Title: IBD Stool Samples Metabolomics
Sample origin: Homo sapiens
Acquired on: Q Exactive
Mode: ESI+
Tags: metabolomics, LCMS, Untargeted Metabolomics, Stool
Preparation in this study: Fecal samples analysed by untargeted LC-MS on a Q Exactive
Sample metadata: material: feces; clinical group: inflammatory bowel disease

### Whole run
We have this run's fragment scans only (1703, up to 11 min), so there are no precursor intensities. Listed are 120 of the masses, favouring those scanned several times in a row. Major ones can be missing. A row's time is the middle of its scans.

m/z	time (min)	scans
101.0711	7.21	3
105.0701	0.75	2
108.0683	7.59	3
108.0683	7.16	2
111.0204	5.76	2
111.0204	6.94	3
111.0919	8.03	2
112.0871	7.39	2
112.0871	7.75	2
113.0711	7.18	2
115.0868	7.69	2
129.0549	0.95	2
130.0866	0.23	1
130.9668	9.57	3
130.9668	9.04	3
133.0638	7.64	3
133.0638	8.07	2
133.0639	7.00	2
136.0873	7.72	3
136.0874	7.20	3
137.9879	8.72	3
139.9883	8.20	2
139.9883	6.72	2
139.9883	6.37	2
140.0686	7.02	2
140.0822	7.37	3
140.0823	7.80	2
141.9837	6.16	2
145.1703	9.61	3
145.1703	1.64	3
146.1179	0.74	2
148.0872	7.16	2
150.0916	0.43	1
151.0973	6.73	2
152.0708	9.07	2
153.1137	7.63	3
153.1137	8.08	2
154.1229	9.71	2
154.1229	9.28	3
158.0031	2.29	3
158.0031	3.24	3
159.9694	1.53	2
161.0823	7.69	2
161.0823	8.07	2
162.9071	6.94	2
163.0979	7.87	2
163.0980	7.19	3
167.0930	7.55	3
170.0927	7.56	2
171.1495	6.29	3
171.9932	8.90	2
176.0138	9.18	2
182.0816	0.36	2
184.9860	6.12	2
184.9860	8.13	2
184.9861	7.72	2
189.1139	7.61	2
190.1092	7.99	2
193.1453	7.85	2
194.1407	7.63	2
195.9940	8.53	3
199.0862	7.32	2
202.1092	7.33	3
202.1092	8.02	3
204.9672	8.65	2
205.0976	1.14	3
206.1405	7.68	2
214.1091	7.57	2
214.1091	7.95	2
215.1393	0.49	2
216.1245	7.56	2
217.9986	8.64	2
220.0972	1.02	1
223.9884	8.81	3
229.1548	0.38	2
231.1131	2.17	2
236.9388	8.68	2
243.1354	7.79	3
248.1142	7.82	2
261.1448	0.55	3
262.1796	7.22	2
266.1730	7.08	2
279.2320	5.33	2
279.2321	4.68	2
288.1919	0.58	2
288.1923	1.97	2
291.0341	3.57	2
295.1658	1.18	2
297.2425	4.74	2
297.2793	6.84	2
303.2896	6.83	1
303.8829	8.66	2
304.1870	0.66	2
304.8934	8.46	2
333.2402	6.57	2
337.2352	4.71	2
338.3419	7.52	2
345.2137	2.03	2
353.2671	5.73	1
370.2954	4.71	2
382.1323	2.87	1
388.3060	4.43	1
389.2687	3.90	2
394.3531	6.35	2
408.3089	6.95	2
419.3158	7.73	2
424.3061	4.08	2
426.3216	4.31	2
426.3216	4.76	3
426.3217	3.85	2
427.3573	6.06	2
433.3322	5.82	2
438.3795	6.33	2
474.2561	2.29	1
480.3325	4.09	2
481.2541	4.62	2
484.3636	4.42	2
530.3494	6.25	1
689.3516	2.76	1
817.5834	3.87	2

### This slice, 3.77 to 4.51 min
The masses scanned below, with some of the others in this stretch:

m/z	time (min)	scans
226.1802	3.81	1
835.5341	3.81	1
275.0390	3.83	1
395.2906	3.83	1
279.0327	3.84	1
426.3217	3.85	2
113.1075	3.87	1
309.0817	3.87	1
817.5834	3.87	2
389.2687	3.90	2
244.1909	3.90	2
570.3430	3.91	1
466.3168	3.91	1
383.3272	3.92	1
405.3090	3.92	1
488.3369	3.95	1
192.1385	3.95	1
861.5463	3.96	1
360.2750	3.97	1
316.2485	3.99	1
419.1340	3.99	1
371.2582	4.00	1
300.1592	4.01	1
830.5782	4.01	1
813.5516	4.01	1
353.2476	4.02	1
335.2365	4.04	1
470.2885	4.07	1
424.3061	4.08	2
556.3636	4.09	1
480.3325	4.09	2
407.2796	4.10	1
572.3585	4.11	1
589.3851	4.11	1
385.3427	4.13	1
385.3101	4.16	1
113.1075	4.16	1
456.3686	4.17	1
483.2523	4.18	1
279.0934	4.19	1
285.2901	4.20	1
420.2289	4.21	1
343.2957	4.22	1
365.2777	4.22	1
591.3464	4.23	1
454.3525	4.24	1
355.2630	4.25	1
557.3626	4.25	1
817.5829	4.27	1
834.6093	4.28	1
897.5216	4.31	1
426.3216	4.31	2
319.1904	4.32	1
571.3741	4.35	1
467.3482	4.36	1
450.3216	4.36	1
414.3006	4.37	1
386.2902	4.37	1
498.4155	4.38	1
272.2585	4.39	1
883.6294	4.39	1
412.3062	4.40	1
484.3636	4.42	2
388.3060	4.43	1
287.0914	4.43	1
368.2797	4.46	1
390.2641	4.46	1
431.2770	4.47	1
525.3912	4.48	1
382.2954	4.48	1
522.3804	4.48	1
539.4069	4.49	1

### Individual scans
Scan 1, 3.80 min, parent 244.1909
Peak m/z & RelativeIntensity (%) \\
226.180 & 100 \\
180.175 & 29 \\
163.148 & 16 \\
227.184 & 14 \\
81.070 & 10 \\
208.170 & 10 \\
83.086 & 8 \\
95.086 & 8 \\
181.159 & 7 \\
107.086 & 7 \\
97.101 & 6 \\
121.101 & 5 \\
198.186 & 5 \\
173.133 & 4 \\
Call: Likely formula C13H25NO3 ([M+H]+, ion C13H26NO3+). Class: Fatty Acyls.
Ranked candidates for C13H25NO3 [M+H]+: 13-amino-13-oxotridecanoic acid, NC(=O)CCCCCCCCCCCC(=O)O (in silico), p=0.21; none of these, p=0.79
Peaks: 81.070 C6H9+ (C7H17NO3 lost); 83.086 C6H11+ (C7H15NO3 lost); 95.086 C7H11+ (C6H15NO3 lost); 97.101 C7H13+ (C6H13NO3 lost); 107.086 C8H11+; 121.101 C9H13+; 163.148 C12H19+; 173.133 C13H17+; 180.175 C12H22N+ (CH2O2 + H2O lost); 181.159 C12H21O+ (CH5NO2 lost); 198.186 C12H24NO+ (CH2O2 lost); 208.170 C13H22NO+ (2 H2O lost); 226.180 C13H24NO2+ (H2O lost)

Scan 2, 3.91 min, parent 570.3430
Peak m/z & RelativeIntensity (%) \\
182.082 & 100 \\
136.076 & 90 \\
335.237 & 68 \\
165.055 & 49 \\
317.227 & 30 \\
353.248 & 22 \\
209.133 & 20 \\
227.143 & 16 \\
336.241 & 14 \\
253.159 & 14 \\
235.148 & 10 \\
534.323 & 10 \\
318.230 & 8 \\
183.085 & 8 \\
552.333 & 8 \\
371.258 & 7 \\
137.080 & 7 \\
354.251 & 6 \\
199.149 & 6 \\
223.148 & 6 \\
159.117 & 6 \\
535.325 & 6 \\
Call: Level 3: related to the [M+H]+ ion of Tyr-aMCA, CC(CCC(=O)NC(Cc1ccc(O)cc1)C(=O)O)C1CCC2C3C(O)C(O)C4CC(O)CCC4(C)C3CCC12C, with -H2 (-2.0157 Da). Likely C33H47NO7, observed as [M+H]+. Suggests two fewer hydrogens (one more ring or double bond). The link is tentative.
Peaks: 136.076 C8H10NO+; 159.117 C12H15+; 165.055 C9H9O3+; 182.082 C9H12NO3+; 199.149 C15H19+; 209.133 C16H17+; 223.148 C17H19+; 227.143 C16H19O+; 235.148 C18H19+; 253.159 C18H21O+; 317.227 C24H29+; 335.237 C24H31O+; 353.248 C24H33O2+; 534.323 C33H44NO5+ (2 H2O lost)

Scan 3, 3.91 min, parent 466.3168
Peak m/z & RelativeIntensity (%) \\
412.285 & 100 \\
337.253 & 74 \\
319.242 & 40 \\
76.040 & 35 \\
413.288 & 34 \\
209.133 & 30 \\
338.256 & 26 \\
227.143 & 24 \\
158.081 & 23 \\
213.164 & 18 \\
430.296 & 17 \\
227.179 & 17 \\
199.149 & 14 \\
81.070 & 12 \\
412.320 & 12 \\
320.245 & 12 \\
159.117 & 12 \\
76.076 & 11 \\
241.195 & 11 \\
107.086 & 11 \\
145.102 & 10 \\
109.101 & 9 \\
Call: C26H43NO6, seen as [M+H]+. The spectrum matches glycocholic acid, CC(CCC(=O)NCC(=O)O)C1CCC2C3C(O)CC4CC(O)CCC4(C)C3CC(O)C12C (MSI level 2). Compound class: Lipids and lipid-like molecules / Steroids and steroid derivatives.
Peaks: 76.040 C2H6NO2+; 81.070 C6H9+; 107.086 C8H11+; 109.101 C8H13+; 145.102 C11H13+; 158.081 C7H12NO3+ (*C(C)CCC(=O)NCC(=O)O); 159.117 C12H15+; 199.149 C15H19+; 209.133 C16H17+; 213.164 C16H21+; 227.143 C16H19O+; 227.179 C17H23+; 241.195 C18H25+; 319.242 C24H31+; 337.253 C24H33O+; 412.285 C26H38NO3+ (3 H2O lost); 430.296 C26H40NO4+ (2 H2O lost)

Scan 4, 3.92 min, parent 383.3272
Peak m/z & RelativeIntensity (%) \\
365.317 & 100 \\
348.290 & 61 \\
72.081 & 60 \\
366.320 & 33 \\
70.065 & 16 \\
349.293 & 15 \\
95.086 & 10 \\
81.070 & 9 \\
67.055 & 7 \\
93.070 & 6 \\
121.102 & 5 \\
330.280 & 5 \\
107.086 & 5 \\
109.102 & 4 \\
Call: Likely formula C22H42N2O3 ([M+H]+, ion C22H43N2O3+).
Peaks: 67.055 C5H7+; 70.065 C4H8N+; 72.081 C4H10N+; 81.070 C6H9+; 93.070 C7H9+; 95.086 C7H11+; 107.086 C8H11+; 109.102 C8H13+; 121.102 C9H13+; 330.280 C22H36NO+ (2 H2O + NH3 lost); 348.290 C22H38NO2+ (H2O + NH3 lost); 365.317 C22H41N2O2+ (H2O lost)

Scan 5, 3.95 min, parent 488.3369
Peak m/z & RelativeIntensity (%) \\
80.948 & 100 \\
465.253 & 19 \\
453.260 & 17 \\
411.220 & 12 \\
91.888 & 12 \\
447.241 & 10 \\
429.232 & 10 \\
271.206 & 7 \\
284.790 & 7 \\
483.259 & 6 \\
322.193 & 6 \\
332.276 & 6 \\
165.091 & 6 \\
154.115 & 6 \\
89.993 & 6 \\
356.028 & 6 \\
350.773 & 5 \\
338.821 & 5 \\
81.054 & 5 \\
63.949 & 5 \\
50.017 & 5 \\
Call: Best ion formula, uncertain: C29H46NO5+. A better scan would help confirm this. Some main peaks are unassigned, so the spectrum may be mixed.

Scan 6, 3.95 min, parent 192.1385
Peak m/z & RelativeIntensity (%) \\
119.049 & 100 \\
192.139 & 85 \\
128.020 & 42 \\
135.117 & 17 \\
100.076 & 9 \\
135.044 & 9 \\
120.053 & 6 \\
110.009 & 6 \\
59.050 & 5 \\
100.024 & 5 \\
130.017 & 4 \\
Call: Ion formula C12H18NO+; adduct and structure open. Class: Benzene and substituted derivatives.
Peaks: 59.050 C3H7O+ (C9H11N lost); 100.076 C5H10NO+ (C7H8 lost); 119.049 C8H7O+ (C4H11N lost); 135.117 C10H15+ (C2H3NO lost); 192.139 C12H18NO+ precursor

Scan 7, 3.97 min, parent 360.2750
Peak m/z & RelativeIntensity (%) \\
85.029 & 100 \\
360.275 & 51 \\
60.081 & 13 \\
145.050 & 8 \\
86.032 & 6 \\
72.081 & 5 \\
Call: Lipid: CAR 12:0;O (C19H37NO5, [M+H]+). The places of the oxygens and of any double bond are not determined.
Peaks: 60.081 C3H10N+; 72.081 C4H10N+; 85.029 C4H5O2+; 145.050 C6H9O4+; 360.275 C19H38NO5+ precursor

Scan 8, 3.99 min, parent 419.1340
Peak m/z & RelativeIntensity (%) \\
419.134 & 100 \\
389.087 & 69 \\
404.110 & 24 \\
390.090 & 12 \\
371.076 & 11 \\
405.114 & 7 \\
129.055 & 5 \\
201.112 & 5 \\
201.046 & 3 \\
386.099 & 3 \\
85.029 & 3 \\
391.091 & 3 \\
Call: Tentatively 7-Hydroxy-3,3',4',5,6,8-hexamethoxyflavone, COc1ccc(-c2oc3c(OC)c(O)c(OC)c(OC)c3c(=O)c2OC)cc1OC or a related isomer (C21H22O9, [M+H]+). Class: Flavonoids.
Peaks: 85.029 C4H5O2+; 129.055 C6H9O3+; 201.112 C10H17O4+; 371.076 C19H15O8+; 389.087 C19H17O9+ (C2H6 lost); 404.110 C20H20O9+•; 419.134 C21H23O9+ precursor

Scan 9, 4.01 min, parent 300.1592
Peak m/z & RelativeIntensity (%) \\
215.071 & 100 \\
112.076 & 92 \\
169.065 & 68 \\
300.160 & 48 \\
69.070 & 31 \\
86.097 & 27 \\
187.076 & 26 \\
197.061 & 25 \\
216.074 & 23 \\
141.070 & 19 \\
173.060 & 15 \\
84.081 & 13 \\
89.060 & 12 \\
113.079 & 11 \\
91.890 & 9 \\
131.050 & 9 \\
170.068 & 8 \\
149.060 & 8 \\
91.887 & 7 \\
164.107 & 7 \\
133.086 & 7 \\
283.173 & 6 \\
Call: Likely formula C18H21NO3 ([M+H]+, ion C18H22NO3+).
Ranked candidates for C18H21NO3 [M+H]+: O=C(C=CC=CC=Cc1ccc(O)c(O)c1)N1CCCCC1, p=0.45; O=C(CC=CC=Cc1ccc2c(c1)OCO2)N1CCCCC1, p=0.09; none of these, p=0.46
Peaks: 69.070 C5H9+; 84.081 C5H10N+; 86.097 C5H12N+; 112.076 C6H10NO+ (C12H12O2 lost); 131.050 C9H7O+ (C9H15NO2 lost); 141.070 C11H9+ (C7H13NO3 lost); 149.060 C9H9O2+ (C9H13NO lost); 164.107 C10H14NO+ (C8H8O2 lost); 169.065 C12H9O+ (C6H13NO2 lost); 173.060 C11H9O2+ (C7H13NO lost); 187.076 C12H11O2+ (C6H11NO lost); 197.061 C13H9O2+ (C5H13NO lost); 215.071 C13H11O3+ (C5H11N lost); 300.160 C18H22NO3+ precursor

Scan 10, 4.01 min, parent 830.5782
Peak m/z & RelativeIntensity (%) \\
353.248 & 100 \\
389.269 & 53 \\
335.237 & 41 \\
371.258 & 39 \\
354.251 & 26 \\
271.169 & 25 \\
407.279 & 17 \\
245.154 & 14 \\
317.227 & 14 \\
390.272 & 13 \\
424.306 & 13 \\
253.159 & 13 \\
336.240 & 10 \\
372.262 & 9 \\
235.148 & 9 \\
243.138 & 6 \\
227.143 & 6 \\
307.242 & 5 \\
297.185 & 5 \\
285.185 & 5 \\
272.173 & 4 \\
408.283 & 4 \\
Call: Tentatively 3-alpha-7-beta-12-keto, CC(CCC(=O)O)C1CCC2C3C(O)CC4CC(O)CCC4(C)C3CC(=O)C12C or a related isomer (C24H38O5, [2M+NH4]+). Class: Steroids and steroid derivatives. This ion alone may not settle the call.
Peaks: 227.143 C16H19O+; 235.148 C18H19+; 243.138 C16H19O2+; 245.154 C16H21O2+; 253.159 C18H21O+; 271.169 C18H23O2+; 285.185 C19H25O2+; 297.185 C20H25O2+; 307.242 C23H31+; 317.227 C24H29+; 335.237 C24H31O+; 353.248 C24H33O2+; 371.258 C24H35O3+; 389.269 C24H37O4+; 407.279 C24H39O5+; 424.306 C24H42NO5+

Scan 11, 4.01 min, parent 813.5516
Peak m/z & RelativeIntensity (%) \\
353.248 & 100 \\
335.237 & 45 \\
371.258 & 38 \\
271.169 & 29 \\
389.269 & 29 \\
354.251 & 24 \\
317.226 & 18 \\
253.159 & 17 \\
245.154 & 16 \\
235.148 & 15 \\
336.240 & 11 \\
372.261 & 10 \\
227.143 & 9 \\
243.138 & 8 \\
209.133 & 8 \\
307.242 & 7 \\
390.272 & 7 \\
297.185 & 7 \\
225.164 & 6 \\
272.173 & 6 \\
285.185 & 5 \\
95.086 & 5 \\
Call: Appears at about the same time as scan 10, and together they fit one molecule, C24H38O5, as [2M+NH4]+ there and [2M+H]+ here. That would make the ion C48H77O10+.
Peaks: 95.086 C7H11+; 209.133 C16H17+; 225.164 C17H21+; 227.143 C16H19O+; 235.148 C18H19+; 243.138 C16H19O2+; 245.154 C16H21O2+; 253.159 C18H21O+; 271.169 C18H23O2+; 285.185 C19H25O2+; 297.185 C20H25O2+; 307.242 C23H31+; 317.226 C24H29+; 335.237 C24H31O+; 353.248 C24H33O2+; 371.258 C24H35O3+; 389.269 C24H37O4+

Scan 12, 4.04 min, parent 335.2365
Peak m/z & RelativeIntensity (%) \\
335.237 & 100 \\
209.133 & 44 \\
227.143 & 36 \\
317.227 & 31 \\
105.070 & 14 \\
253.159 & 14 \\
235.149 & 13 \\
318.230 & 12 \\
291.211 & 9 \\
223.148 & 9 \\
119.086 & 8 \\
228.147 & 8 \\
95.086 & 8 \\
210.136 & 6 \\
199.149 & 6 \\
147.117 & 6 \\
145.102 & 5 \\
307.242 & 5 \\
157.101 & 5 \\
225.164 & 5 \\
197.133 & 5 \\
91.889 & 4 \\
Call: Best ion formula, uncertain: C24H31O+.
Peaks: 95.086 C7H11+; 105.070 C8H9+; 119.086 C9H11+; 145.102 C11H13+ (C13H18O lost); 147.117 C11H15+ (C13H16O lost); 157.101 C12H13+ (C12H18O lost); 197.133 C15H17+ (C9H14O lost); 199.149 C15H19+ (C9H12O lost); 209.133 C16H17+ (C8H14O lost); 223.148 C17H19+ (C7H12O lost); 225.164 C17H21+ (C7H10O lost); 227.143 C16H19O+ (C8H12 lost); 235.149 C18H19+ (C6H12O lost); 253.159 C18H21O+ (C6H10 lost); 291.211 C22H27+ (C2H4O lost); 307.242 C23H31+ (CO lost); 317.227 C24H29+ (H2O lost); 335.237 C24H31O+ precursor

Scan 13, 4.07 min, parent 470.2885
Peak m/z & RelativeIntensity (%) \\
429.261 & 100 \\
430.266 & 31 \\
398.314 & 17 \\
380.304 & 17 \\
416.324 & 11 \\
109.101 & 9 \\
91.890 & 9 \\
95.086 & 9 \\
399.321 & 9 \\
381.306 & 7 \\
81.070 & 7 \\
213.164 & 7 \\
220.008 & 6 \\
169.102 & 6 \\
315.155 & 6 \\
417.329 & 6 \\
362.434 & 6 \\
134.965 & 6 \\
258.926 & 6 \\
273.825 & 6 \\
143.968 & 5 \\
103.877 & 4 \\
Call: Best ion formula, uncertain: C26H41NNaO5+. This ion alone may not settle the call.
Peaks: 81.070 C6H9+; 95.086 C7H11+; 109.101 C8H13+; 169.102 C13H13+; 213.164 C16H21+; 429.261 C24H38NaO5+ (C2H3N lost)

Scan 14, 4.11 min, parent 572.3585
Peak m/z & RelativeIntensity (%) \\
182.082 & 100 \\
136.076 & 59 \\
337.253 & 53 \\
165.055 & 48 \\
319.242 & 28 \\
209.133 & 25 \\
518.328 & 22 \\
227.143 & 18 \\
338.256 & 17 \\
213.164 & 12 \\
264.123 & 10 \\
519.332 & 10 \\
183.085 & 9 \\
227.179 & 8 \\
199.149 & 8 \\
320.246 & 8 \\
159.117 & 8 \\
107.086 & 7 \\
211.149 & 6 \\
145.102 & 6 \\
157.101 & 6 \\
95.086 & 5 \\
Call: Putatively Tyr-CA (C33H49NO7, [M+H]+): CC(CCC(=O)NC(Cc1ccc(O)cc1)C(=O)O)C1CCC2C3C(O)CC4CC(O)CCC4(C)C3CC(O)C12C.
Peaks: 107.086 C8H11+; 136.076 C8H10NO+ tyrosine immonium; 145.102 C11H13+; 157.101 C12H13+; 159.117 C12H15+; 165.055 C9H9O3+ (*C(Cc1ccc(O)cc1)C(=O)O); 182.082 C9H12NO3+ (*NC(Cc1ccc(O)cc1)C(=O)O); 199.149 C15H19+; 209.133 C16H17+; 211.149 C16H19+; 213.164 C16H21+; 227.143 C16H19O+; 227.179 C17H23+; 264.123 C14H18NO4+ (*C(C)CCC(=O)NC(Cc1ccc(O)cc1)C(=O)O); 319.242 C24H31+; 337.253 C24H33O+; 518.328 C33H44NO4+ (3 H2O lost)

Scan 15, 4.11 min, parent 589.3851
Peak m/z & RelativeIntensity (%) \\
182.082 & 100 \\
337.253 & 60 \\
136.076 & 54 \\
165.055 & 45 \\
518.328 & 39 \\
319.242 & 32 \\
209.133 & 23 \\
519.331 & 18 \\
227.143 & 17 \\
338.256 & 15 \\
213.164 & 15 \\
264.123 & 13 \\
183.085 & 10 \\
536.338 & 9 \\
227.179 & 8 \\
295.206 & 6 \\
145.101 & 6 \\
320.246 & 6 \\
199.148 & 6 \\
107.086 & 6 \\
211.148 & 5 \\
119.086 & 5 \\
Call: Elutes with scan 14, and the two masses fit one molecule, C33H49NO7, as [M+H]+ there and [M+NH4]+ here. Formula C33H49NO7, ion [M+NH4]+. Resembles Tyr-CA (CC(CCC(=O)NC(Cc1ccc(O)cc1)C(=O)O)C1CCC2C3C(O)CC4CC(O)CCC4(C)C3CC(O)C12C) but not peak for peak; possibly an isomer.
Peaks: 107.086 C8H11+; 119.086 C9H11+; 136.076 C8H10NO+; 145.101 C11H13+; 165.055 C9H9O3+; 182.082 C9H12NO3+; 199.148 C15H19+; 209.133 C16H17+; 211.148 C16H19+; 213.164 C16H21+; 227.143 C16H19O+; 227.179 C17H23+; 264.123 C14H18NO4+; 295.206 C21H27O+; 319.242 C24H31+; 337.253 C24H33O+

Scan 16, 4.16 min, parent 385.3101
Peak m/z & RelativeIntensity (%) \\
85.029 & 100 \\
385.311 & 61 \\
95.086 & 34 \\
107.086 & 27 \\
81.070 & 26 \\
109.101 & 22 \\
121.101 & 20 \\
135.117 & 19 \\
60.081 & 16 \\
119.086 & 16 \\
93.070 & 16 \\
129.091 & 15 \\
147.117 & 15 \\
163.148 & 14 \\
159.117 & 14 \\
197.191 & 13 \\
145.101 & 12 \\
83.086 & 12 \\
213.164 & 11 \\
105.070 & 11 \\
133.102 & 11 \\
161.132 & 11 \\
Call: Ion formula C26H41O2+; adduct and structure open.
Peaks: 81.070 C6H9+; 83.086 C6H11+; 85.029 C4H5O2+; 93.070 C7H9+; 95.086 C7H11+; 105.070 C8H9+; 107.086 C8H11+; 109.101 C8H13+; 119.086 C9H11+; 121.101 C9H13+; 129.091 C7H13O2+; 133.102 C10H13+; 135.117 C10H15+; 145.101 C11H13+; 147.117 C11H15+; 159.117 C12H15+; 161.132 C12H17+; 163.148 C12H19+; 197.191 C13H25O+ (C13H16O lost); 213.164 C16H21+ (C10H20O2 lost); 385.311 C26H41O2+ precursor

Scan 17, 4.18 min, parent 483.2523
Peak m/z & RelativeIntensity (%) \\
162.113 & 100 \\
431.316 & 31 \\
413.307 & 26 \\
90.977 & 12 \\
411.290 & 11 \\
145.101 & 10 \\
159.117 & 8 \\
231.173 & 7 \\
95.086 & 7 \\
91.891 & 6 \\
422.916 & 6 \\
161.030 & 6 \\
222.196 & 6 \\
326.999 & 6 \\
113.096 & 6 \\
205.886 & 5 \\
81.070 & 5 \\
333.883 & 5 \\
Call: Low-mass fragments fit 162.113 C7H16NO3+, 159.117 C12H15+, 145.101 C11H13+, 113.096 C7H13O+, 95.086 C7H11+, 81.070 C6H9+. Formula: undetermined. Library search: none.

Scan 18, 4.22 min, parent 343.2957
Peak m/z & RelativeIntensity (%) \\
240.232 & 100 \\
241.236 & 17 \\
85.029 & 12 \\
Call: Ion formula C19H39N2O3+; adduct and structure open. Class: Carboxylic acids and derivatives.
Peaks: 85.029 C4H5O2+; 240.232 C15H30NO+ (C4H9NO2 lost)

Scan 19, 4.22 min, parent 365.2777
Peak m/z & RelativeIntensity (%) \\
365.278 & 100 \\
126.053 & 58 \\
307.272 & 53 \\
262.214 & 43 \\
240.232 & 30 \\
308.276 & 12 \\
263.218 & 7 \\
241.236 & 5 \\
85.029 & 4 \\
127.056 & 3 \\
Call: Lauramidopropyl betaine, CCCCCCCCCCCC(=O)NCCC[N+](C)(C)CC(=O)[O-] or a close isomer (C19H38N2O3, [M+Na]+). Class: Carboxylic acids and derivatives.
Peaks: 85.029 C4H5O2+; 126.053 C4H9NNaO2+; 240.232 C15H30NO+ (C4H8NNaO2 lost); 262.214 C15H29NNaO+ (C4H9NO2 lost); 307.272 C17H36N2NaO+ (C2H2O2 lost); 365.278 C19H38N2NaO3+ precursor

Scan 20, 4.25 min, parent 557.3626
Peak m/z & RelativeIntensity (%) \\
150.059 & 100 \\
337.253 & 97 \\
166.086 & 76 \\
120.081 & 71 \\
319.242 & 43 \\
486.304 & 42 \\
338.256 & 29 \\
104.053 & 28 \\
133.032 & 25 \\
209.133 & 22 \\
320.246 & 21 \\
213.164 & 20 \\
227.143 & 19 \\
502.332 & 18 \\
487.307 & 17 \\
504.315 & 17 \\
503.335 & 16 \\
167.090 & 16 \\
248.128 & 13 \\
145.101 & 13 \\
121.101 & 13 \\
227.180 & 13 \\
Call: [M+NH4]+ of C29H49NO6S; probably Met-CA, CSCCC(NC(=O)CCC(C)C1CCC2C3C(O)CC4CC(O)CCC4(C)C3CC(O)C12C)C(=O)O or a near isomer. Class: Steroids and steroid derivatives.
Ranked candidates for C29H49NO6S [M+NH4]+: Met-CA, CSCCC(NC(=O)CCC(C)C1CCC2C3C(O)CC4CC(O)CCC4(C)C3CC(O)C12C)C(=O)O, p=0.10; none of these, p=0.90
Peaks: 104.053 C4H10NS+; 120.081 C8H10N+; 121.101 C9H13+; 133.032 C5H9O2S+; 145.101 C11H13+; 150.059 C5H12NO2S+; 166.086 C9H12NO2+; 213.164 C16H21+; 227.143 C16H19O+; 227.180 C17H23+; 248.128 C14H18NO3+; 319.242 C16H35N2O2S+; 320.246 C19H32N2O2+•; 337.253 C16H37N2O3S+; 486.304 C29H44NO3S+; 504.315 C29H46NO4S+ (2 H2O + NH3 lost)

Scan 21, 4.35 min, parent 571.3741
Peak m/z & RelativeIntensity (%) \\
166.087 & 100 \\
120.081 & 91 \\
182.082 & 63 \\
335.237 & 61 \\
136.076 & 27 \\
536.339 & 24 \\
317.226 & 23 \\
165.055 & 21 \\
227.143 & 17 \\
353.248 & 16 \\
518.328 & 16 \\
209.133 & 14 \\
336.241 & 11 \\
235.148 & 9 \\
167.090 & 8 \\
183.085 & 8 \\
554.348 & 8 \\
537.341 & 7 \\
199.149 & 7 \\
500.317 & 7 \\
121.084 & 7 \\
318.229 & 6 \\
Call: Likely formula C33H47NO6 ([M+NH4]+, ion C33H51N2O6+). Class: Steroids and steroid derivatives.
Ranked candidates for C33H47NO6 [M+NH4]+: CC(CCC(=O)NC(Cc1ccccc1)C(=O)O)C1CCC2C3C(=O)CC4CC(O)CCC4(C)C3CC(O)C12C (in silico), p=0.11; 7-oxotyrosinolithocholic acid, CC(CCC(=O)NC(Cc1ccc(O)cc1)C(=O)O)C1CCC2C3C(=O)CC4CC(O)CCC4(C)C3CCC12C, p=0.05; none of these, p=0.84
Peaks: 120.081 C8H10N+; 136.076 C8H10NO+; 165.055 C9H9O3+; 166.087 C9H12NO2+; 182.082 C9H12NO3+; 199.149 C15H19+; 209.133 C16H17+; 227.143 C16H19O+; 235.148 C18H19+; 317.226 C24H29+; 335.237 C24H31O+; 353.248 C24H33O2+; 500.317 C33H42NO3+; 518.328 C33H44NO4+ (2 H2O + NH3 lost); 536.339 C33H46NO5+ (H2O + NH3 lost); 554.348 C33H48NO6+ (NH3 lost)

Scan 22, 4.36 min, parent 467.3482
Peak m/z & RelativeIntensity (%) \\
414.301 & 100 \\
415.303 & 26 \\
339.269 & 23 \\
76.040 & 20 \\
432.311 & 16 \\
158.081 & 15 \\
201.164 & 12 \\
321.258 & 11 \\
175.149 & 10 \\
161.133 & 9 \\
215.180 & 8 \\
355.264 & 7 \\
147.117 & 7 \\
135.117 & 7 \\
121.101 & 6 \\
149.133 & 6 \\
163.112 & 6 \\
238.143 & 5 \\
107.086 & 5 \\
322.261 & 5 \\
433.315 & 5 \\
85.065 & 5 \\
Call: Tentative: Glycoursodeoxycholic acid (C26H43NO5, [M+NH4]+), CC(CCC(=O)NCC(=O)O)C1CCC2C3C(O)CC4CC(O)CCC4(C)C3CCC12C, or a close isomer. Compound class: Lipids and lipid-like molecules > Steroids and steroid derivatives.
Peaks: 76.040 C2H6NO2+; 147.117 C11H15+; 149.133 C11H17+; 158.081 C7H12NO3+; 161.133 C12H17+; 163.112 C11H15O+; 175.149 C13H19+; 201.164 C15H21+; 215.180 C16H23+; 321.258 C24H33+; 339.269 C24H35O+; 414.301 C26H40NO3+ (2 H2O + NH3 lost); 432.311 C26H42NO4+ (H2O + NH3 lost)

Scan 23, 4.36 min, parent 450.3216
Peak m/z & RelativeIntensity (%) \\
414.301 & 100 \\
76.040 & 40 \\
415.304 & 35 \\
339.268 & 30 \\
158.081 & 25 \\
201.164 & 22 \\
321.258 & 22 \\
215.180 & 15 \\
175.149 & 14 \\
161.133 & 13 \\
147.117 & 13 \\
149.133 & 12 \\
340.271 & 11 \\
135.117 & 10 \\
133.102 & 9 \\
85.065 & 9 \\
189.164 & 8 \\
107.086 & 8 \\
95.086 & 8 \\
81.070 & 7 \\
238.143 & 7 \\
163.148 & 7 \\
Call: Comes out with scan 22, and the two masses fit one molecule, C26H43NO5, as [M+NH4]+ there and [M+H]+ here. [M+H]+, C26H43NO5, CC(CCC(=O)NCC(=O)O)C1CCC2C3C(O)CC4CC(O)CCC4(C)C3CCC12C, Glycoursodeoxycholic acid [level 2] The spectrum does not separate it from glycodeoxycholic acid (CC(CCC(=O)NCC(=O)O)C1CCC2C3CCC4CC(O)CCC4(C)C3CC(O)C12C). Belongs to Steroids and steroid derivatives.
Peaks: 76.040 C2H6NO2+; 81.070 C6H9+; 85.065 C5H9O+; 95.086 C7H11+; 107.086 C8H11+; 133.102 C10H13+; 135.117 C10H15+; 147.117 C11H15+; 149.133 C11H17+; 158.081 C7H12NO3+; 161.133 C12H17+; 163.148 C12H19+; 175.149 C13H19+; 189.164 C14H21+; 201.164 C15H21+; 215.180 C16H23+; 238.143 C13H20NO3+; 321.258 C24H33+; 339.268 C24H35O+; 414.301 C26H40NO3+ (2 H2O lost)

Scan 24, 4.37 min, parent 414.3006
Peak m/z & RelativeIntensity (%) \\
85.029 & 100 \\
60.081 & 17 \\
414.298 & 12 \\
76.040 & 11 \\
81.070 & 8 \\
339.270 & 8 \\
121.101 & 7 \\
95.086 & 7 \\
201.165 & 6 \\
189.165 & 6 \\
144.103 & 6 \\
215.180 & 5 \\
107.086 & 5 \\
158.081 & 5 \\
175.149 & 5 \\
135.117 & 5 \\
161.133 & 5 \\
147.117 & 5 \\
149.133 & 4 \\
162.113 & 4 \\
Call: Ion formula C26H40NO3+; adduct and structure open. Class: Steroids and steroid derivatives. Possibly formed in the source.
Peaks: 60.081 C3H10N+; 76.040 C2H6NO2+; 81.070 C6H9+; 85.029 C4H5O2+; 95.086 C7H11+; 107.086 C8H11+; 121.101 C9H13+; 135.117 C10H15+; 144.103 C7H14NO2+; 147.117 C11H15+; 149.133 C11H17+; 158.081 C7H12NO3+; 161.133 C12H17+; 162.113 C7H16NO3+; 175.149 C13H19+; 189.165 C14H21+; 201.165 C15H21+; 215.180 C16H23+ (C10H17NO3 lost); 414.298 C26H40NO3+ precursor

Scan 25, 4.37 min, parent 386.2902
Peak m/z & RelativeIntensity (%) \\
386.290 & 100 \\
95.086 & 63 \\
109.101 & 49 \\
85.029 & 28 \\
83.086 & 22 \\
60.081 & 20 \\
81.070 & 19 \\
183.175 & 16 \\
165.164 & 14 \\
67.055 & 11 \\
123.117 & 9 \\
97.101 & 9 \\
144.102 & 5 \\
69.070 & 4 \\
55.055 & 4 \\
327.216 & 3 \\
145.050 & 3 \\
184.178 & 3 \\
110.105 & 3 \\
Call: Fragments are those of a acylcarnitine. Mass fits CAR 14:1;O, C21H39NO5, as [M+H]+.
Peaks: 55.055 C4H7+; 60.081 C3H10N+; 67.055 C5H7+; 69.070 C5H9+; 81.070 C6H9+; 83.086 C6H11+; 85.029 C4H5O2+; 95.086 C7H11+; 97.101 C7H13+; 109.101 C8H13+; 123.117 C9H15+; 144.102 C7H14NO2+; 145.050 C6H9O4+; 165.164 C12H21+; 183.175 C12H23O+; 327.216 C18H31O5+ (C3H9N lost); 386.290 C21H40NO5+ precursor

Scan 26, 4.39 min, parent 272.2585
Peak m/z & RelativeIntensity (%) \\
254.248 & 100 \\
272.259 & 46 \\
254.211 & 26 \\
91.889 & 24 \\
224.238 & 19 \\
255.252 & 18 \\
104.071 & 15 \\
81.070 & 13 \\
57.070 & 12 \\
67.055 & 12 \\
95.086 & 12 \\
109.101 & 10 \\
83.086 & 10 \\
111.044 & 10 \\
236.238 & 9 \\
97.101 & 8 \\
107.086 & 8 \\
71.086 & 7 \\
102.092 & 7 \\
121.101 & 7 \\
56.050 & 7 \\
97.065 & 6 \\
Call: Ion formula C16H34NO2+; adduct and structure open.
Peaks: 57.070 C4H9+; 67.055 C5H7+; 71.086 C5H11+; 81.070 C6H9+; 83.086 C6H11+ (C10H23NO2 lost); 95.086 C7H11+; 97.065 C6H9O+; 97.101 C7H13+ (C9H21NO2 lost); 107.086 C8H11+; 109.101 C8H13+; 121.101 C9H13+; 224.238 C15H30N+ (CH4O2 lost); 236.238 C16H30N+ (2 H2O lost); 254.248 C16H32NO+ (H2O lost); 272.259 C16H34NO2+ precursor

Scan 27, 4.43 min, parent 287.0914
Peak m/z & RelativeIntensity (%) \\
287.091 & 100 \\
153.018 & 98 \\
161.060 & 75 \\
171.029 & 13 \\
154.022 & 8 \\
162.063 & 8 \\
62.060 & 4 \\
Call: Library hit: isosakuranetin; C16H14O5; [M+H]+; COc1ccc(C2CC(=O)c3c(O)cc(O)cc3O2)cc1. Belongs to Flavonoids.
Peaks: 153.018 C7H5O4+ (C9H10O lost); 161.060 C10H9O2+ (C6H6O3 lost); 171.029 C7H7O5+ (C9H8 lost); 287.091 C16H15O5+ precursor

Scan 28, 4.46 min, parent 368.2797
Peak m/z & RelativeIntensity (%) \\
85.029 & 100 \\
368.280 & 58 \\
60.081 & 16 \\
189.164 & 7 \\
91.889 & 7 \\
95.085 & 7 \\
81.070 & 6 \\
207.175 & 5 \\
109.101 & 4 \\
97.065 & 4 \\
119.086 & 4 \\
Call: Ion formula C21H38NO4+; adduct and structure open. Class: Fatty Acyls.
Peaks: 60.081 C3H10N+; 81.070 C6H9+; 85.029 C4H5O2+; 95.085 C7H11+; 97.065 C6H9O+; 109.101 C8H13+; 119.086 C9H11+; 189.164 C14H21+ (C7H17NO4 lost); 207.175 C14H23O+ (C7H15NO3 lost); 368.280 C21H38NO4+ precursor

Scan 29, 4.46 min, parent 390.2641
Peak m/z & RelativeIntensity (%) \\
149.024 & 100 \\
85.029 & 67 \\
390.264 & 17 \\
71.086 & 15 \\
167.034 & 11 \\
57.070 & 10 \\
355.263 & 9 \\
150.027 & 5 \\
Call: Ion formula C23H36NO4+; adduct and structure open. Class: Fatty Acyls.
Peaks: 57.070 C4H9+; 71.086 C5H11+; 85.029 C4H5O2+; 149.024 C8H5O3+; 167.034 C8H7O4+; 390.264 C23H36NO4+ precursor

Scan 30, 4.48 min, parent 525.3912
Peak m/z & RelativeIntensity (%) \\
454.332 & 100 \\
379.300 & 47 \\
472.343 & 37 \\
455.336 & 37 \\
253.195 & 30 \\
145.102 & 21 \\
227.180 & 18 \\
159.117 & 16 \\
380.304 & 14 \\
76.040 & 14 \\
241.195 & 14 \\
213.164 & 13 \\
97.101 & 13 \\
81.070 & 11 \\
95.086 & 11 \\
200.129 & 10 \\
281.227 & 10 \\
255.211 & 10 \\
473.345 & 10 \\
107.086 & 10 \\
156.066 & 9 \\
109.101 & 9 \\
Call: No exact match. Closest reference: trihydroxycholestanoic acid, CC(CCCC(C)C1CCC2C3C(O)CC4CC(O)CCC4(C)C3CC(O)C12C)C(=O)O ([M+NH4]+ 468.3684), shifted by +57.0215 (+C2H3NO). Formula C29H49NO6, [M+NH4]+. Treat the relationship as a lead only.
Peaks: 81.070 C6H9+; 95.086 C7H11+; 97.101 C7H13+; 107.086 C8H11+; 109.101 C8H13+; 145.102 C11H13+; 159.117 C12H15+; 213.164 C16H21+; 227.180 C17H23+; 241.195 C18H25+; 253.195 C19H25+; 255.211 C19H27+; 379.300 C27H39O+; 454.332 C29H44NO3+; 472.343 C29H46NO4+ (2 H2O + NH3 lost)

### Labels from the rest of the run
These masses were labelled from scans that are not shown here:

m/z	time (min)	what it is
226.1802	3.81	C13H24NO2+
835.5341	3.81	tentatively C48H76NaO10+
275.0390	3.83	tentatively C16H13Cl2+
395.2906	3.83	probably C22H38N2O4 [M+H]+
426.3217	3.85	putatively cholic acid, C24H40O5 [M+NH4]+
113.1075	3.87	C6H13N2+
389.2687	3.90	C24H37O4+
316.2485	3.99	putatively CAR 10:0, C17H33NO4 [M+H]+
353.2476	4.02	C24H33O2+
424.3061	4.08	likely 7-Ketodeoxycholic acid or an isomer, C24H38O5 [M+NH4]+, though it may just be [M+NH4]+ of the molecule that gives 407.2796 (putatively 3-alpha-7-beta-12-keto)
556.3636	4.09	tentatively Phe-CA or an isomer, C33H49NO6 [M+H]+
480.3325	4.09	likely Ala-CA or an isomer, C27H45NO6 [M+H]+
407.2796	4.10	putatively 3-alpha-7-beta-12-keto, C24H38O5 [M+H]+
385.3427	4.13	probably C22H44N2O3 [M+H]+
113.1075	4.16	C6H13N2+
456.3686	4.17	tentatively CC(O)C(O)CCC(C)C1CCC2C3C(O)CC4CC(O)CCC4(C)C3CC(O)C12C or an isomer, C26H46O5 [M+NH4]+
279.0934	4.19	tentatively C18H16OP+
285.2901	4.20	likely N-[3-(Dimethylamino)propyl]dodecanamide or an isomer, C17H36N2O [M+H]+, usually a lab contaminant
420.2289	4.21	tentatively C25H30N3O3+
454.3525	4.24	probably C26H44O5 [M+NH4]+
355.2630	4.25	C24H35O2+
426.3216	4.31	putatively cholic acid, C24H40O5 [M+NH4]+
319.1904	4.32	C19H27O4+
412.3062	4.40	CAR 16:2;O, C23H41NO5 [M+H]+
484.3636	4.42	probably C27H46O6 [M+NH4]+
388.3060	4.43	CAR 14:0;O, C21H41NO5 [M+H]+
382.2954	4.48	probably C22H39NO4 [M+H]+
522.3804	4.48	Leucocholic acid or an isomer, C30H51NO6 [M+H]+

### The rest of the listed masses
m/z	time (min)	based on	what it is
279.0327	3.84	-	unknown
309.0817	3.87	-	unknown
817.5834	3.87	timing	probably [2M+H]+ of the molecule that gives 426.3217 (putatively cholic acid)
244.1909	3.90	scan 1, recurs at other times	probably C13H25NO3 [M+H]+ (perhaps background, or a peak's tail)
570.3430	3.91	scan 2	probably C33H47NO7 [M+H]+
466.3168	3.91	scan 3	putatively glycocholic acid, C26H43NO6 [M+H]+
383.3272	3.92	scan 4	probably C22H42N2O3 [M+H]+
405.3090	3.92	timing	probably [M+Na]+ of the molecule that gives 383.3272 (C22H42N2O3)
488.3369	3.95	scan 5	tentatively C29H46NO5+ (the spectrum may be mixed)
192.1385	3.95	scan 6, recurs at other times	C12H18NO+ (perhaps background, or a peak's tail)
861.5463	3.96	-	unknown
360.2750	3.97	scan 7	CAR 12:0;O, C19H37NO5 [M+H]+
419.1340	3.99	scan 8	tentatively 7-Hydroxy-3,3',4',5,6,8-hexamethoxyflavone or an isomer, C21H22O9 [M+H]+
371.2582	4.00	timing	probably [M+H-2H2O]+ of the molecule that gives 830.5782 (tentatively 3-alpha-7-beta-12-keto or an isomer)
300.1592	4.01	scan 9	probably C18H21NO3 [M+H]+
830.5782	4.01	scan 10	tentatively 3-alpha-7-beta-12-keto or an isomer, C24H38O5 [2M+NH4]+
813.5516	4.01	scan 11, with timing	probably [2M+H]+ of the molecule that gives 830.5782 (tentatively 3-alpha-7-beta-12-keto or an isomer)
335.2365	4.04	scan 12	tentatively C24H31O+
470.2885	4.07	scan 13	tentatively C26H41NNaO5+
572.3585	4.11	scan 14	putatively Tyr-CA, C33H49NO7 [M+H]+
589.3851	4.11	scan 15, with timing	probably [M+NH4]+ of the molecule that gives 572.3585 (putatively Tyr-CA)
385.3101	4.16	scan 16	C26H41O2+
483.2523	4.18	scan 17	unknown
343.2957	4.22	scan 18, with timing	probably [M+H]+ of the molecule that gives 365.2777 (Lauramidopropyl betaine or an isomer), usually a lab contaminant
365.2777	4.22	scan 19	Lauramidopropyl betaine or an isomer, C19H38N2O3 [M+Na]+, usually a lab contaminant
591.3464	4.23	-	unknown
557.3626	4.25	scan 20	likely Met-CA or an isomer, C29H49NO6S [M+NH4]+
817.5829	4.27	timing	probably [2M+H]+ of the molecule that gives 426.3216 (putatively cholic acid)
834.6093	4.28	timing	probably [2M+NH4]+ of the molecule that gives 426.3216 (putatively cholic acid)
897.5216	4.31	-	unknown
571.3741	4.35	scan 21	probably C33H47NO6 [M+NH4]+
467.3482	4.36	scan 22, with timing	probably [M+NH4]+ of the molecule that gives 450.3216 (putatively Glycoursodeoxycholic acid or an isomer)
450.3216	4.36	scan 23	putatively Glycoursodeoxycholic acid or an isomer, C26H43NO5 [M+H]+
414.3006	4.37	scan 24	C26H40NO3+
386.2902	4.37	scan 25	CAR 14:1;O, C21H39NO5 [M+H]+
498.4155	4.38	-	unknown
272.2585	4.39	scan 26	C16H34NO2+
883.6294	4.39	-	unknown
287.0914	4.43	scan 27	putatively isosakuranetin, C16H14O5 [M+H]+
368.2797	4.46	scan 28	C21H38NO4+
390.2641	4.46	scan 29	C23H36NO4+
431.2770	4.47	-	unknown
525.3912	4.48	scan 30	probably C29H49NO6 [M+NH4]+
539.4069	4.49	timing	probably [M+NH4]+ of the molecule that gives 522.3804 (Leucocholic acid or an isomer)

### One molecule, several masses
- At 3.85 min, 2 masses probably come from one molecule, putatively cholic acid (C24H40O5): 426.3217 [M+NH4]+ and 817.5834 [2M+H]+.
- At 3.92 min, 2 masses probably come from one molecule, C22H42N2O3: 383.3272 [M+H]+ and 405.3090 [M+Na]+.
- At 4.01 min, 3 masses probably come from one molecule, tentatively 3-alpha-7-beta-12-keto or an isomer (C24H38O5): 830.5782 [2M+NH4]+, 371.2582 [M+H-2H2O]+ and 813.5516 [2M+H]+.
- At 4.11 min, 2 masses probably come from one molecule, putatively Tyr-CA (C33H49NO7): 572.3585 [M+H]+ and 589.3851 [M+NH4]+.
- At 4.22 min, 2 masses probably come from one molecule, Lauramidopropyl betaine or an isomer (C19H38N2O3), usually a lab contaminant: 365.2777 [M+Na]+ and 343.2957 [M+H]+.
- At 4.31 min, 3 masses probably come from one molecule, putatively cholic acid (C24H40O5): 426.3216 [M+NH4]+, 817.5829 [2M+H]+ and 834.6093 [2M+NH4]+.
- At 4.36 min, 2 masses probably come from one molecule, putatively Glycoursodeoxycholic acid or an isomer (C26H43NO5): 450.3216 [M+H]+ and 467.3482 [M+NH4]+.
- At 4.48 min, 2 masses probably come from one molecule, Leucocholic acid or an isomer (C30H51NO6): 522.3804 [M+H]+ and 539.4069 [M+NH4]+.